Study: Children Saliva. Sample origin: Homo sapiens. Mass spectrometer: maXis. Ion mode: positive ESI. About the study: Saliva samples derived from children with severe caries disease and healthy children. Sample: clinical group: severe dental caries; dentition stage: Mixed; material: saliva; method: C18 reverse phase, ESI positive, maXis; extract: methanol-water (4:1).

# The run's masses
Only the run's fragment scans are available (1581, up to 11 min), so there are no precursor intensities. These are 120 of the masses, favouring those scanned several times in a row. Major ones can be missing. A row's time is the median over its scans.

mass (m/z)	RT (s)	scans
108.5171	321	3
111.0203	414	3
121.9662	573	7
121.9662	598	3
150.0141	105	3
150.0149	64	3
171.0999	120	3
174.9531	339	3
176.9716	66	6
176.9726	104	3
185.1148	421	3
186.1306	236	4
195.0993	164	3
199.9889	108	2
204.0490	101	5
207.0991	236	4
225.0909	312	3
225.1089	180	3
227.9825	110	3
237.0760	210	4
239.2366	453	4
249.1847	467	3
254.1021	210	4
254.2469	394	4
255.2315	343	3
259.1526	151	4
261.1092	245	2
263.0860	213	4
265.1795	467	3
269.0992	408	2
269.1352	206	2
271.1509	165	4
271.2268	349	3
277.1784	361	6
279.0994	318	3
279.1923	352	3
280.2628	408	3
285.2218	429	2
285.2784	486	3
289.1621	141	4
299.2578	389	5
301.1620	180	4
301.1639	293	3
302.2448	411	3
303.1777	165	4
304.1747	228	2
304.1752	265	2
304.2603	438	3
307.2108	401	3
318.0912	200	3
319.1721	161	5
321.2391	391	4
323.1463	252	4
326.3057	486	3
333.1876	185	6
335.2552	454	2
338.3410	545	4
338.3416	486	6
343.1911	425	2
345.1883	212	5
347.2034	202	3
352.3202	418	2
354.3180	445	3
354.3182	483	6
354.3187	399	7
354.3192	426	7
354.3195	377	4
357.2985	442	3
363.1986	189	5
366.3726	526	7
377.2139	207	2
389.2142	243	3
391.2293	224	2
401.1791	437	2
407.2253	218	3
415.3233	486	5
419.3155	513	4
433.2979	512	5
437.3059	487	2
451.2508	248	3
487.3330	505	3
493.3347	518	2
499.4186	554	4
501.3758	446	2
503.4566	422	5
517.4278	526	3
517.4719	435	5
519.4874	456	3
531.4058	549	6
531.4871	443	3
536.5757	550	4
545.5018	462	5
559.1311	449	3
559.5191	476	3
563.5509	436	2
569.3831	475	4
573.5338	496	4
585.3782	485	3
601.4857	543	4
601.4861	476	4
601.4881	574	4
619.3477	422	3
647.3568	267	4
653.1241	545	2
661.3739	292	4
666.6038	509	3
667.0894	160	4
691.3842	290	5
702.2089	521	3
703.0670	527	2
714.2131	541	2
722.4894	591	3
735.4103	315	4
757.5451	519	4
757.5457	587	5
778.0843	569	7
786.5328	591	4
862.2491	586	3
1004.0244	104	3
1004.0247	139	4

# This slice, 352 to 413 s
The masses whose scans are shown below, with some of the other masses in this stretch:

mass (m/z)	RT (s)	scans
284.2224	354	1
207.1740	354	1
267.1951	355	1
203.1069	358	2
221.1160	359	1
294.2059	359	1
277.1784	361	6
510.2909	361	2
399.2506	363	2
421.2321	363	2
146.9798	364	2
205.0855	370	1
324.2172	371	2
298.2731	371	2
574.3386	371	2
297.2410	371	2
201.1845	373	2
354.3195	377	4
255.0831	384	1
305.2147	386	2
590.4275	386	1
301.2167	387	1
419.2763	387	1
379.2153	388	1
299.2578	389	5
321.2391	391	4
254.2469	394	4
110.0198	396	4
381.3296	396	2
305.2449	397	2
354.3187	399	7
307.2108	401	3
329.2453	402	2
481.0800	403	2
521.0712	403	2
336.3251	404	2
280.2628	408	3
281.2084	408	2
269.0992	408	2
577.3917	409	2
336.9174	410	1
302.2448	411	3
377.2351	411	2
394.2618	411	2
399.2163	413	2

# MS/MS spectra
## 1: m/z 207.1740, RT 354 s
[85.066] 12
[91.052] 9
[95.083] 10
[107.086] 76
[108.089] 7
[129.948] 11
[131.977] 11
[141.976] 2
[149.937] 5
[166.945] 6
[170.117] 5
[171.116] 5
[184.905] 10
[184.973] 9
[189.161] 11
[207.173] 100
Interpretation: Best ion formula, uncertain: C14H23O+. Estimated probability 0.90.
Peak formulas, by exact mass:
- 207.173 = precursor
- 107.086 = C8H11+
- 85.066 = C5H9O+

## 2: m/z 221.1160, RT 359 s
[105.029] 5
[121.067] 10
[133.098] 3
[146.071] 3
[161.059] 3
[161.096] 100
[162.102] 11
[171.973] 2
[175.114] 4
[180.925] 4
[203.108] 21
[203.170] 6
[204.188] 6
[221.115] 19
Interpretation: Best ion formula, uncertain: C13H17O3+. This ion alone may not settle the call. Estimated probability 0.71.
Peak formulas, by exact mass:
- 221.115 = precursor
- 203.108 = C13H15O2+ loss of H2O
- 161.096 = C11H13O+ loss of C2H4O2

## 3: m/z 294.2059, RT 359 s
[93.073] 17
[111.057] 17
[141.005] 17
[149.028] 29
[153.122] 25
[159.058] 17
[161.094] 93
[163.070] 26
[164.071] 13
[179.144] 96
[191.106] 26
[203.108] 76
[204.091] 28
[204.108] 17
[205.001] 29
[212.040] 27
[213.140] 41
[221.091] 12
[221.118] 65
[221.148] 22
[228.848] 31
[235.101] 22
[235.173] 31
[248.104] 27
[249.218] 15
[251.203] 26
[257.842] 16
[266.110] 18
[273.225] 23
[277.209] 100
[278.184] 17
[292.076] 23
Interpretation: Best ion formula, uncertain: C17H28NO3+. Much of the strong signal is not assigned to this ion.

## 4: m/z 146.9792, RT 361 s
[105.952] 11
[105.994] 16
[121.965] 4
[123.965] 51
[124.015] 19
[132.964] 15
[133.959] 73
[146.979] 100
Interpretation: Reads as inorganic or metal-containing ion. Estimated probability 0.80.

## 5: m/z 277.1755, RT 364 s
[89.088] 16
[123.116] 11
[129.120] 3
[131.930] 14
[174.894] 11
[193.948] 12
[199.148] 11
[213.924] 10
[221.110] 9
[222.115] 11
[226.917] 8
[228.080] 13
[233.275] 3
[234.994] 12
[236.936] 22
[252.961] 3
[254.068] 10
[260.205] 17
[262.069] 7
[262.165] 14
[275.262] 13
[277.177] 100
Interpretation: Best ion formula, uncertain: C15H26NaO3+. A better scan would help confirm this.

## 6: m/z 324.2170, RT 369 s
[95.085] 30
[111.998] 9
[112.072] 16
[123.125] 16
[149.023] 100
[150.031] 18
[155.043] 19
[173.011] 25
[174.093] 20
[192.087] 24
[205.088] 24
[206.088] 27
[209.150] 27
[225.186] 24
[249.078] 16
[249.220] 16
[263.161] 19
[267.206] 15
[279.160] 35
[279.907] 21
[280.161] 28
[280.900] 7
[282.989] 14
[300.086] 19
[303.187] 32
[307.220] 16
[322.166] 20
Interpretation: Best ion formula, uncertain: C18H30NO4+.

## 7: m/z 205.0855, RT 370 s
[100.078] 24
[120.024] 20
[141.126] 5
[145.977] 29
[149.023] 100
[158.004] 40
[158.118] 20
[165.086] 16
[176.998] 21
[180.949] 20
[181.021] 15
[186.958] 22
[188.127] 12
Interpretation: Best ion formula, uncertain: C12H13O3+. A better scan would help confirm this. Much of the strong signal is not assigned to this ion.

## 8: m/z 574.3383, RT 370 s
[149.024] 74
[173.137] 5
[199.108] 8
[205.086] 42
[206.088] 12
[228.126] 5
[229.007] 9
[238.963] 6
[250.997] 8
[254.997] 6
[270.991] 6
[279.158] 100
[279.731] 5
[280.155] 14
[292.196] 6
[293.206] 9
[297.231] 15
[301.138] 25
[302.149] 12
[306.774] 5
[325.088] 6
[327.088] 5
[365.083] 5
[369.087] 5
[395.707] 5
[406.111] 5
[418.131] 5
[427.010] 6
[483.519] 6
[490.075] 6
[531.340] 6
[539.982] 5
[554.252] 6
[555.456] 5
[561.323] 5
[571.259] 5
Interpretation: Best ion formula, uncertain: C32H48NO8+. Estimated probability 0.58.
Peak formulas, by exact mass:
- 302.149 = C18H22O4+•
- 280.155 = C15H22NO4+
- 279.158 = C16H23O4+
- 205.086 = C12H13O3+

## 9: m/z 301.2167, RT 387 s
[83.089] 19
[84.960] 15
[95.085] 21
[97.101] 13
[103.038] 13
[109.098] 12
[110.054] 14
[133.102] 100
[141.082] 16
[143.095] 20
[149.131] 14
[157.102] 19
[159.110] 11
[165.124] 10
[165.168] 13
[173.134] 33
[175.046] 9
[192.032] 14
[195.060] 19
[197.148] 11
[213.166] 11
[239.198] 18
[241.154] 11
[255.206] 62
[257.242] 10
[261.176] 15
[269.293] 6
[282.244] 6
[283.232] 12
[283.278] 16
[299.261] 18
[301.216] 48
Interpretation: Ion formula C20H29O2+; adduct and structure open.

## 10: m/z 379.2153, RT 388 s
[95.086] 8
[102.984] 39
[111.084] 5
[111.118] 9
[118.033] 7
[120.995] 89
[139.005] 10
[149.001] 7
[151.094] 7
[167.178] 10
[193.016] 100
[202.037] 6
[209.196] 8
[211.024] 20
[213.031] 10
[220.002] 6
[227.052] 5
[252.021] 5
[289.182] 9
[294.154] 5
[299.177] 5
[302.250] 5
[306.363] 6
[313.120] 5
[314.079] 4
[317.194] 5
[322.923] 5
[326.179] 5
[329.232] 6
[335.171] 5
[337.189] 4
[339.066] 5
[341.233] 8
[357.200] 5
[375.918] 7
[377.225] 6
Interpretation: Small ions: 167.178 C12H23+, 111.118 C8H15+, 95.086 C7H11+. Tentative formulas, best first: C18H35O6S+ 0.10.

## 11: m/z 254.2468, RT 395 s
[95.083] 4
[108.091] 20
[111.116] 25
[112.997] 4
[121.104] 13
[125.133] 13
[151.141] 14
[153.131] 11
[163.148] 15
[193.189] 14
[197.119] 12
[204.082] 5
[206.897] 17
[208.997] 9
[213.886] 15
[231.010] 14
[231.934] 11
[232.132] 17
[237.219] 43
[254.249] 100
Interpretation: Ion formula C16H32NO+; adduct and structure open. A better scan would help confirm this.

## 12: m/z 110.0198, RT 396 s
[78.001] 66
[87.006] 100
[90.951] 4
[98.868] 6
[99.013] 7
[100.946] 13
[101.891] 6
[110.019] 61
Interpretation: Reads as inorganic or metal-containing ion. A better scan would help confirm this. Estimated probability 0.75.

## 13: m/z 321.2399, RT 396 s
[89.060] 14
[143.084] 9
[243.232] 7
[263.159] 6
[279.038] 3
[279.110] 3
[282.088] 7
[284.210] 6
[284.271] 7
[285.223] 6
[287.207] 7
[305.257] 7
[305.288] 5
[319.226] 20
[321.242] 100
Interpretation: Ion formula C18H34NaO3+; adduct and structure open. This ion alone may not settle the call.

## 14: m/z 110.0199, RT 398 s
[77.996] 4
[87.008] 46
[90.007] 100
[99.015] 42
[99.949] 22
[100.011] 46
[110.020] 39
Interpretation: Reads as inorganic or metal-containing ion. A better scan would help confirm this. Estimated probability 0.75.

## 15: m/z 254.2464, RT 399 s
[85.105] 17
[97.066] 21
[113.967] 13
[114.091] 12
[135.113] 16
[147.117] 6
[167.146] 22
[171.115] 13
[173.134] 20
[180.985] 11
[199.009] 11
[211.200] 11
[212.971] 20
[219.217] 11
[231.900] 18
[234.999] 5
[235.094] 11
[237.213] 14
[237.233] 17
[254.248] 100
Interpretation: Best ion formula, uncertain: C16H32NO+. A better scan would help confirm this. Much of the strong signal is not assigned to this ion.

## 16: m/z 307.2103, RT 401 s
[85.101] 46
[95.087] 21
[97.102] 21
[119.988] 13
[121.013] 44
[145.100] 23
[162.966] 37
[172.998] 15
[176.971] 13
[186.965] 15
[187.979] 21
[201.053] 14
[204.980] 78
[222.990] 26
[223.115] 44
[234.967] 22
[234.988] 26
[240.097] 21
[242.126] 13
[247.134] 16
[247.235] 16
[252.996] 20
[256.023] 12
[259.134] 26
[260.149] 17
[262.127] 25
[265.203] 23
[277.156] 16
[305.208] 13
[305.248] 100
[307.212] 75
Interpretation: Small ions: 97.102 C7H13+, 85.101 C6H13+.

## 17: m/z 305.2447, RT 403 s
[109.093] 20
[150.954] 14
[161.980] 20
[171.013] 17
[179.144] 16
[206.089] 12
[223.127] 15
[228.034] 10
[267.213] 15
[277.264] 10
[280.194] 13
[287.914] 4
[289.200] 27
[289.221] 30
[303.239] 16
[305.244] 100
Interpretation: Best ion formula, uncertain: C18H34NaO2+. This ion alone may not settle the call. Much of the strong signal is not assigned to this ion.

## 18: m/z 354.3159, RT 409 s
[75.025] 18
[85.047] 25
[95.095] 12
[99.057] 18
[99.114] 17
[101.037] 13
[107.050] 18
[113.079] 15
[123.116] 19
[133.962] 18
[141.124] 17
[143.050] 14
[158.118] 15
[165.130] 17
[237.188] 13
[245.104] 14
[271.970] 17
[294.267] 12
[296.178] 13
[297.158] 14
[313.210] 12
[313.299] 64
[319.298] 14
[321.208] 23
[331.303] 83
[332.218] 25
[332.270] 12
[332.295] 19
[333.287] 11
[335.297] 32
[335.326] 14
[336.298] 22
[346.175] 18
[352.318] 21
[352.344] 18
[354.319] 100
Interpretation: Small ions: 123.116 C9H15+.

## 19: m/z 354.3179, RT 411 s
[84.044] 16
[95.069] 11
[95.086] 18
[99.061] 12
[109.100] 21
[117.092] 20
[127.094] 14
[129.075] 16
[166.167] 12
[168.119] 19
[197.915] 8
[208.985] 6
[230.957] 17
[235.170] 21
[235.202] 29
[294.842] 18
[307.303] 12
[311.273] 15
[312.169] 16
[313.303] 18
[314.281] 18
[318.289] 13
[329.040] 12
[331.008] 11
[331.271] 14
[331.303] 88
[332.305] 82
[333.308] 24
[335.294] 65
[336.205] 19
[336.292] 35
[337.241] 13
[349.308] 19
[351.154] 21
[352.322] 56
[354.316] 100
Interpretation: Small ions: 95.086 C7H11+, 84.044 C4H6NO+.

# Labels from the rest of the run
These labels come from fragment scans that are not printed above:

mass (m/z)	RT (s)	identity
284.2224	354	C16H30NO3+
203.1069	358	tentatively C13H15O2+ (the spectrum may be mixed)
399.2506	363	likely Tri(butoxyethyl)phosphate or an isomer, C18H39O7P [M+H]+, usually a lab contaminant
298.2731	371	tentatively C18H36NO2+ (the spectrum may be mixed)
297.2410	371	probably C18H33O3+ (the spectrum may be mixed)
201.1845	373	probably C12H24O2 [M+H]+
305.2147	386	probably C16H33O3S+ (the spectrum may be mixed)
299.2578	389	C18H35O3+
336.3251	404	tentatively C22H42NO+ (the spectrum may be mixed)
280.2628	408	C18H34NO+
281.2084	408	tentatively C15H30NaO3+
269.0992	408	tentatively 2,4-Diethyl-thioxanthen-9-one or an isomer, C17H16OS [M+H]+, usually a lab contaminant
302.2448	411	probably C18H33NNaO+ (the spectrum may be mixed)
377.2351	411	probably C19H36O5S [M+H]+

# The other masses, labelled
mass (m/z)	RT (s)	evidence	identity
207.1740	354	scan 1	tentatively C14H23O+
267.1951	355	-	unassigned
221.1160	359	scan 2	tentatively C13H17O3+
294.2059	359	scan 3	tentatively C17H28NO3+ (the spectrum may be mixed)
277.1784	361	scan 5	tentatively C15H26NaO3+
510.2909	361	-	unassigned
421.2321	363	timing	probably [M+Na]+ of the molecule that gives 399.2506 (likely Tri(butoxyethyl)phosphate or an isomer), usually a lab contaminant
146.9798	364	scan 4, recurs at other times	probably an inorganic or metal-containing ion (perhaps background, or a peak's tail)
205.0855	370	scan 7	tentatively C12H13O3+ (the spectrum may be mixed)
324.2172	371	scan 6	tentatively C18H30NO4+
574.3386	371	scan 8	tentatively C32H48NO8+
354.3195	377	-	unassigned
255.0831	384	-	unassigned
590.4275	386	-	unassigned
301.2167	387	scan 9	probably C20H29O2+
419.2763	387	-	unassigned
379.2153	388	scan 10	unassigned
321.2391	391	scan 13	probably C18H34NaO3+
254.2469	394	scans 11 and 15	probably C16H32NO+
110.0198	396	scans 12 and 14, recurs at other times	probably an inorganic or metal-containing ion (perhaps background, or a peak's tail)
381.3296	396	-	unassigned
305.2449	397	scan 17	tentatively C18H34NaO2+ (the spectrum may be mixed)
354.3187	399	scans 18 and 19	unassigned
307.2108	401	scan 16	unassigned
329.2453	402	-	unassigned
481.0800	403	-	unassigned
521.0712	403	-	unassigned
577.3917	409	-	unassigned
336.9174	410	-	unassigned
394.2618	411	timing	probably [M+NH4]+ of the molecule that gives 377.2351 (C19H36O5S)
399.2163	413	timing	probably [M+Na]+ of the molecule that gives 377.2351 (C19H36O5S)

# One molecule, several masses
- At 363 s, 2 masses probably come from one molecule, likely Tri(butoxyethyl)phosphate or an isomer (C18H39O7P), usually a lab contaminant: 399.2506 [M+H]+ and 421.2321 [M+Na]+.
- At 411 s, 3 masses probably come from one molecule, C19H36O5S: 377.2351 [M+H]+, 399.2163 [M+Na]+ and 394.2618 [M+NH4]+.